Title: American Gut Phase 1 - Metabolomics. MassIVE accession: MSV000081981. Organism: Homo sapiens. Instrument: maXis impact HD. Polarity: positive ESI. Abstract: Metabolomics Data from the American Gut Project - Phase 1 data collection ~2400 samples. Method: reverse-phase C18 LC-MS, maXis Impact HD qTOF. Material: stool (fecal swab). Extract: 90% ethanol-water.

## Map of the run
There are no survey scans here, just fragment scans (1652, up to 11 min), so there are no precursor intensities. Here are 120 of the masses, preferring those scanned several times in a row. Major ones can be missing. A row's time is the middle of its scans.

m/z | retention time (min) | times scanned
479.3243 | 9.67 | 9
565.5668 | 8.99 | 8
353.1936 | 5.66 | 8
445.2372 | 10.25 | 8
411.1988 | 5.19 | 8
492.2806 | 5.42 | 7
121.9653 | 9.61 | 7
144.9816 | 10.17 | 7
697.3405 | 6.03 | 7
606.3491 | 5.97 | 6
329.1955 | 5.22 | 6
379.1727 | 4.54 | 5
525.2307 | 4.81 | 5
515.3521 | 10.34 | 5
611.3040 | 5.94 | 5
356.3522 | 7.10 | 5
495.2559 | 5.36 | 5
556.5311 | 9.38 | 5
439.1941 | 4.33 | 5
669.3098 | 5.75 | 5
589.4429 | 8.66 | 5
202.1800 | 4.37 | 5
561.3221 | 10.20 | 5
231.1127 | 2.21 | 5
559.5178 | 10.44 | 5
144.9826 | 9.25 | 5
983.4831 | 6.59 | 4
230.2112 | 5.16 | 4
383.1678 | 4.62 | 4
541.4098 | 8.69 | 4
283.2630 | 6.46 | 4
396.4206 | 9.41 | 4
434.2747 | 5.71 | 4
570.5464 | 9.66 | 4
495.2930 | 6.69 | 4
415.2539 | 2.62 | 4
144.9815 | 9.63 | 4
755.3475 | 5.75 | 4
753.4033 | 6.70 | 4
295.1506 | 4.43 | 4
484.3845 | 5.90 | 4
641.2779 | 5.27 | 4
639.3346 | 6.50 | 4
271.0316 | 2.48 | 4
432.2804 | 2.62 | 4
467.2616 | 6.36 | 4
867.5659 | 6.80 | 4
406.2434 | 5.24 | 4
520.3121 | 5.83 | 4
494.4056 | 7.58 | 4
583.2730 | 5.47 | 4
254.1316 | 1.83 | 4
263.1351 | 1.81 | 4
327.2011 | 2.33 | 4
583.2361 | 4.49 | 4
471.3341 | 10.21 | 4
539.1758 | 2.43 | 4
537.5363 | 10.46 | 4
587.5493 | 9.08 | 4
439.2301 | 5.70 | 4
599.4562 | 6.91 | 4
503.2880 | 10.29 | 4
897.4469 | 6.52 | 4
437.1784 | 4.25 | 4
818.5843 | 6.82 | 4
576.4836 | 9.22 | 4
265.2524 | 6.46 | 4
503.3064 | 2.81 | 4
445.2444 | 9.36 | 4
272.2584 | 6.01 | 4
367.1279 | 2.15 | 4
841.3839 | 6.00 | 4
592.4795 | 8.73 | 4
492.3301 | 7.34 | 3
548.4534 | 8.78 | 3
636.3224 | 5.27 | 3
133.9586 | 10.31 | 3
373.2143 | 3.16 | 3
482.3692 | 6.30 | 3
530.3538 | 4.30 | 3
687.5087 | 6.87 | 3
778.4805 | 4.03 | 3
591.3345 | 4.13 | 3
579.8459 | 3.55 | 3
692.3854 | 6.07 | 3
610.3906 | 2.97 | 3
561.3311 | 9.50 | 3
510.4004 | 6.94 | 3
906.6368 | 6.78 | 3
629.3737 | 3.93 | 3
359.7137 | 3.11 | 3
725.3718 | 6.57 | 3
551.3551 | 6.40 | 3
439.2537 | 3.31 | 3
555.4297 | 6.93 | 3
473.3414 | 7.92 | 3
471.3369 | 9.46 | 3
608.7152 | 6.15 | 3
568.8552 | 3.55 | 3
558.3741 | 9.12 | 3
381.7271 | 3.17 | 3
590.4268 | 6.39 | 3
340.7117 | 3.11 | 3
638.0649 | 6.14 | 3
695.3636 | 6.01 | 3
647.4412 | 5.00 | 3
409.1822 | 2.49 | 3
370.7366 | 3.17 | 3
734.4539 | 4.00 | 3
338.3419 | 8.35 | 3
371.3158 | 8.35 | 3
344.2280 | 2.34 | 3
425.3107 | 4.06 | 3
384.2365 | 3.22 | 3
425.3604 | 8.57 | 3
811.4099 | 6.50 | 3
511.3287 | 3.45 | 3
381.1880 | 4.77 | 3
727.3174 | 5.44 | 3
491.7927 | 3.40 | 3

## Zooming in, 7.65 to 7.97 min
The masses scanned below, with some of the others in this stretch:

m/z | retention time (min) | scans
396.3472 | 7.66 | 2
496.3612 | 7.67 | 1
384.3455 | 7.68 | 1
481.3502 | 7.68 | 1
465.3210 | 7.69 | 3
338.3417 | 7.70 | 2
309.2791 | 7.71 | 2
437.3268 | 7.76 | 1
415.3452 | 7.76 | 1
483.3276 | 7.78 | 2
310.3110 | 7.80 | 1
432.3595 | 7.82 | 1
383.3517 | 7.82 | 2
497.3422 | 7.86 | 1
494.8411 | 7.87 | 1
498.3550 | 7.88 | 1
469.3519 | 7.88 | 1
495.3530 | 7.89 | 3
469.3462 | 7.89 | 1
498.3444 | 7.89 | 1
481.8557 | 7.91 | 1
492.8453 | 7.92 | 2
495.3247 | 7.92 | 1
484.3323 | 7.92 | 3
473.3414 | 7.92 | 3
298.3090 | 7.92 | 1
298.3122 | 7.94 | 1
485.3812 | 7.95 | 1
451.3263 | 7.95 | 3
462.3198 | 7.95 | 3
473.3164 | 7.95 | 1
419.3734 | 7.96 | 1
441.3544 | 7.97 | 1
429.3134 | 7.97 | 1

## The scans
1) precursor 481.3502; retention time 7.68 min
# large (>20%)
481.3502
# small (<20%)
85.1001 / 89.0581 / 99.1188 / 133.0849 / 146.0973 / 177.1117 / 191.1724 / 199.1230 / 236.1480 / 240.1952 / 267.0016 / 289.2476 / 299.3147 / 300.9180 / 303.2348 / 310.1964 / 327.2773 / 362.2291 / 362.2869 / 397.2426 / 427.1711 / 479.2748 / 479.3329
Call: Ion formula C26H50NaO6+; adduct and structure open. Another ion of the same compound would help confirm this.

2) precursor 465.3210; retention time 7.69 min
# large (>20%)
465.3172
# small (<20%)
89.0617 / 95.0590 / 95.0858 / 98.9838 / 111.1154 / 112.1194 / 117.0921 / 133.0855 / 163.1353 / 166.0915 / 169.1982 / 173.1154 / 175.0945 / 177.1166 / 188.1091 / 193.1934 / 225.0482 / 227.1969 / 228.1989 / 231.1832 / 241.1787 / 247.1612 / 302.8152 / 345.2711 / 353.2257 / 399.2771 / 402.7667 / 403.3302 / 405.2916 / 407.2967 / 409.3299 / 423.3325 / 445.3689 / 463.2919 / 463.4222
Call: Best ion formula, uncertain: C25H46NaO6+. This scan alone may not settle the call.

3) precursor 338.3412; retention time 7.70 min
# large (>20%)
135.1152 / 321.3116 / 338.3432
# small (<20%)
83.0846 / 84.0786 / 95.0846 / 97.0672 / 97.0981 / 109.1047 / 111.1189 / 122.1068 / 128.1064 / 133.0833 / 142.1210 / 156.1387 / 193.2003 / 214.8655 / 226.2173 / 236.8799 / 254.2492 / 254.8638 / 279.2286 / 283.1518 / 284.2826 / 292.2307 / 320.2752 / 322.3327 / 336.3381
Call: Best ion formula, uncertain: C22H44NO+.

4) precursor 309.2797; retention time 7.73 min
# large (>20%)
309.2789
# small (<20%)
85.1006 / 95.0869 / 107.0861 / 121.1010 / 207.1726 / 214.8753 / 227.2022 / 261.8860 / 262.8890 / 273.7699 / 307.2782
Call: Best ion formula, uncertain: C20H37O2+.

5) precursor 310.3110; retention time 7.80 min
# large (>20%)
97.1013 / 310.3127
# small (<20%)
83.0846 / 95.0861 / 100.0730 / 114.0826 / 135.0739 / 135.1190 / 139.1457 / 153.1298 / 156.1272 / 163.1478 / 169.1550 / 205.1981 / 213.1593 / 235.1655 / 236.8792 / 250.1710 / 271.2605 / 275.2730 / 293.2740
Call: Losses from the precursor: H2O + NH3 to 275.2730. By mass alone: 97.1013 C7H13+, 95.0861 C7H11+, 83.0846 C6H11+. No formula scored well. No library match.

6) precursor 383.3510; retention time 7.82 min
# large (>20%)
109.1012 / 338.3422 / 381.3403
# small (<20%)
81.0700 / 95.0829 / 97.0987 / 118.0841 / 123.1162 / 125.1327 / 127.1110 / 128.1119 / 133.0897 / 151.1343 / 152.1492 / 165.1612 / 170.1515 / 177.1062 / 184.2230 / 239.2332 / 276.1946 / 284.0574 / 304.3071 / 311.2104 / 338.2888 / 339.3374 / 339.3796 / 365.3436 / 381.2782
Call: Best ion formula, uncertain: C24H47O3+.
Peaks:
  127.1110: C8H15O+
  125.1327: C9H17+
  123.1162: C9H15+
  109.1012: C8H13+
  81.0700: C6H9+

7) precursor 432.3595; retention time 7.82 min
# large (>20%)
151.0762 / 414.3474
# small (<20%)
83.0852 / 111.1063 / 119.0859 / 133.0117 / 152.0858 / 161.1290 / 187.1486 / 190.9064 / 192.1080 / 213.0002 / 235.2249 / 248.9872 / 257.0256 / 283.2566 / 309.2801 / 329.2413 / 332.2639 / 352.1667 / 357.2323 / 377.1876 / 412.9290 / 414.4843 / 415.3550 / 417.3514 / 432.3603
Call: Best ion formula, uncertain: C26H46N3O2+. This scan alone may not settle the call.
Peaks:
  432.3603: precursor
  414.3474: C26H44N3O+ (loss of H2O)
  309.2801: C20H37O2+
  187.1486: C14H19+
  161.1290: C7H17N2O2+
  119.0859: C9H11+
  83.0852: C6H11+

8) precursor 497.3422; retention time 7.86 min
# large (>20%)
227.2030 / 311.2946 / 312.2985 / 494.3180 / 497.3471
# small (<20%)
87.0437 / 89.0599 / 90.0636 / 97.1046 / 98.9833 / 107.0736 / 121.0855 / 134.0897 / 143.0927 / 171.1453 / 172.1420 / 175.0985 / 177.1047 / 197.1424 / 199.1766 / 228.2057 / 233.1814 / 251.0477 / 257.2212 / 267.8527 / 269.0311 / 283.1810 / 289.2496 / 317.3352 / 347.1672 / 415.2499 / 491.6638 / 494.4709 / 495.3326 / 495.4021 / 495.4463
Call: Best ion formula, uncertain: C26H50NaO7+. Another ion of the same compound would help confirm this.

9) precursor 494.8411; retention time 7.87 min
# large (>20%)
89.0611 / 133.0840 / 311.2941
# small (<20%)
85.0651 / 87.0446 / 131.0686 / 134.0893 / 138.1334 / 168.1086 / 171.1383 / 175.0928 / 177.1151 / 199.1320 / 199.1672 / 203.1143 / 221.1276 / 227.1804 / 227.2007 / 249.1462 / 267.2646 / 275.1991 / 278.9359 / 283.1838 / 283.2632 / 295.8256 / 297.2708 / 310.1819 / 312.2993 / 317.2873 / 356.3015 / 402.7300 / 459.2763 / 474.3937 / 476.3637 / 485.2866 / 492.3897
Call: By mass alone: 171.1383 C10H19O2+, 85.0651 C5H9O+. No formula scored well. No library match.

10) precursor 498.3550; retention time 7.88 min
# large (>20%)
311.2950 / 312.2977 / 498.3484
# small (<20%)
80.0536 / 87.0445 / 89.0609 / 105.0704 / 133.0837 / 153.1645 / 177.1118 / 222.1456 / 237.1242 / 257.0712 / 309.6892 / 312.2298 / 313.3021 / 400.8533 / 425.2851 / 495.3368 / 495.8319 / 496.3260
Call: Best ion formula, uncertain: C24H53NO7P+. This scan alone may not settle the call.
Ranked candidates for C24H49O7P [M+NH4]+:
  CCCCCCCCC=CCCCCCCCCOCCOCCOCCOP(=O)(O)O (0.24)
  something else (0.76)
Peaks:
  311.2950: C20H39O2+
  87.0445: C4H7O2+

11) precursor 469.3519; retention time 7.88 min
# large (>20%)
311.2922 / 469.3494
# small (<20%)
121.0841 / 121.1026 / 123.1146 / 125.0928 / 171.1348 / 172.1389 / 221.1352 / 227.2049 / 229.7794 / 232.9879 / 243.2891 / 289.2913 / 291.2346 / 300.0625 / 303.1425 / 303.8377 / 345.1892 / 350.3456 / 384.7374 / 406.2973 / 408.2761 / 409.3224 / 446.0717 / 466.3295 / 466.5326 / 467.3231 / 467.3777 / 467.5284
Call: Best ion formula, uncertain: C27H49O6+. This scan alone may not settle the call.

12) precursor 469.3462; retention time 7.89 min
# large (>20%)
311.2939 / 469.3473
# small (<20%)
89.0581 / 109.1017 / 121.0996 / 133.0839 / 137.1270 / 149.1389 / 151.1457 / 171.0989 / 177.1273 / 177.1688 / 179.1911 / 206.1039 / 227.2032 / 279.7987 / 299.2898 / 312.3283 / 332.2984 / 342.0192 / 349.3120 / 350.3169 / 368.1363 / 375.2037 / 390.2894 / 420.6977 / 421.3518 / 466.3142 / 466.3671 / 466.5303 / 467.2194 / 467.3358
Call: By mass alone: 149.1389 C5H17N4O+, 109.1017 C8H13+. No formula scored well. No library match.

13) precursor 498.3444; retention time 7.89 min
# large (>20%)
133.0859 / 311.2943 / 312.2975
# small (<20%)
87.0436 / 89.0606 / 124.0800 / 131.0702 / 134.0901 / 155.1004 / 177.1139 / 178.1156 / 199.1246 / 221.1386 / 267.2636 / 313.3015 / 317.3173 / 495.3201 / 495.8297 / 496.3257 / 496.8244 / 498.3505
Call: By mass alone: 87.0436 C4H7O2+. No formula scored well. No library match.

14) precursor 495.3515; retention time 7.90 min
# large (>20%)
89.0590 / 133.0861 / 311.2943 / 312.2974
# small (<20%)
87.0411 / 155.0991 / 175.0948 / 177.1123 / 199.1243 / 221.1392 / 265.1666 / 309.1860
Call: By mass alone: 89.0590 C4H9O2+. Possible markers: 89.0590 (polyethylene glycol unit). No formula scored well. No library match.

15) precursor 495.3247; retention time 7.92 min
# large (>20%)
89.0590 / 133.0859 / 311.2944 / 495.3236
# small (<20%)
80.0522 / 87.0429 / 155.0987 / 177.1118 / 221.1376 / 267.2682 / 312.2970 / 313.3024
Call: By mass alone: 89.0590 C4H9O2+. Possible markers: 89.0590 (polyethylene glycol unit). No formula scored well. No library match.

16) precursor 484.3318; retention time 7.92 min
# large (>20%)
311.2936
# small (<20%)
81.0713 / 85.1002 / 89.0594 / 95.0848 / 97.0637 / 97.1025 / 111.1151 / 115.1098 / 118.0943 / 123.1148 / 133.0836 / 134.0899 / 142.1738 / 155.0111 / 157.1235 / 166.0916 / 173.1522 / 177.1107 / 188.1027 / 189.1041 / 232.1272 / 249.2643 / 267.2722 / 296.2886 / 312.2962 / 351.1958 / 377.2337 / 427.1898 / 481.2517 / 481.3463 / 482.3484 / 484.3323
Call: By mass alone: 95.0848 C7H11+, 89.0594 C4H9O2+. No formula scored well. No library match.

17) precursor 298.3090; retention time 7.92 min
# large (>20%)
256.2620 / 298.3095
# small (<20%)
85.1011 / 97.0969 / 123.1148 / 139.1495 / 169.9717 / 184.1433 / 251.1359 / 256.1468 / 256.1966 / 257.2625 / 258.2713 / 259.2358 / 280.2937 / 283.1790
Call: Likely formula C19H39NO ([M+H]+, ion C19H40NO+). This scan alone may not settle the call.
Peaks:
  298.3095: precursor
  256.2620: C16H34NO+ (loss of C3H6)

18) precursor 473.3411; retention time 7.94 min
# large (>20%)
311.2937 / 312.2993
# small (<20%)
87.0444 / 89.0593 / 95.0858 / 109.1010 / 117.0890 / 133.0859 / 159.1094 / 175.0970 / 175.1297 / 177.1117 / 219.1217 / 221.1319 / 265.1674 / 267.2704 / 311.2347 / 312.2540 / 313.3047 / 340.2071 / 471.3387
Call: Likely Phylloquinone, CC(=CCC1=C(C)C(=O)c2ccccc2C1=O)CCCC(C)CCCC(C)CCCC(C)C or a close isomer (C31H46O2, [M+Na]+). This scan alone may not settle the call.
Ranked candidates for C31H46O2 [M+Na]+:
  Phylloquinone, CC(=CCC1=C(C)C(=O)c2ccccc2C1=O)CCCC(C)CCCC(C)CCCC(C)C (0.41)
  something else (0.59)
Peaks:
  311.2937: C20H39O2+
  87.0444: C4H7O2+

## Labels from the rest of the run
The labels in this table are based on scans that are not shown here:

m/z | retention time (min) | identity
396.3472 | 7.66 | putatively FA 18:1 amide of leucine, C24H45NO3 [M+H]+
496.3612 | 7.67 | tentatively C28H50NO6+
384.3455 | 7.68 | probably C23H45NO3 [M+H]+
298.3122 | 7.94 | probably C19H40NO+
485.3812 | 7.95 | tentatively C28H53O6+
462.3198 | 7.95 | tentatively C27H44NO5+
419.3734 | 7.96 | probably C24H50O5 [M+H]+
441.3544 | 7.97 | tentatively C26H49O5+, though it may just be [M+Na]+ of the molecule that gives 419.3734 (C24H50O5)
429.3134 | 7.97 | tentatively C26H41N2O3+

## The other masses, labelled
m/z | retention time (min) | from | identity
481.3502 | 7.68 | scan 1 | probably C26H50NaO6+
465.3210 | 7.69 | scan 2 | tentatively C25H46NaO6+
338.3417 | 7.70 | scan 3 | tentatively C22H44NO+
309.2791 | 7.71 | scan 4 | tentatively C20H37O2+
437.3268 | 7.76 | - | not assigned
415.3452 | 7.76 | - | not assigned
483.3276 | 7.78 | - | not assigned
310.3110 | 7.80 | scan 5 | not assigned
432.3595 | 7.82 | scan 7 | tentatively C26H46N3O2+
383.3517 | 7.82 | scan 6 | tentatively C24H47O3+
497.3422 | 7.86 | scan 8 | tentatively C26H50NaO7+
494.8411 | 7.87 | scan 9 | not assigned
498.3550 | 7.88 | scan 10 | tentatively C24H53NO7P+
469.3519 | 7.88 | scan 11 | tentatively C27H49O6+
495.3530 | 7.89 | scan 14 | not assigned
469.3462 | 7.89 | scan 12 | not assigned
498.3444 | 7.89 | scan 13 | not assigned
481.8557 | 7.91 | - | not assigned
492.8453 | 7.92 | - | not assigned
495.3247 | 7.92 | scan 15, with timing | probably [M+2Na-H]+ of the molecule that gives 473.3414 (likely Phylloquinone or an isomer)
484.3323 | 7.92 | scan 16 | not assigned
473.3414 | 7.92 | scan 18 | likely Phylloquinone or an isomer, C31H46O2 [M+Na]+
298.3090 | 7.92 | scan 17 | probably C19H39NO [M+H]+
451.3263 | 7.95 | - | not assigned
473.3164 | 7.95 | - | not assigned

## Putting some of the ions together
- At 7.92 min, 2 masses probably come from one molecule, likely Phylloquinone or an isomer (C31H46O2): 473.3414 [M+Na]+ and 495.3247 [M+2Na-H]+.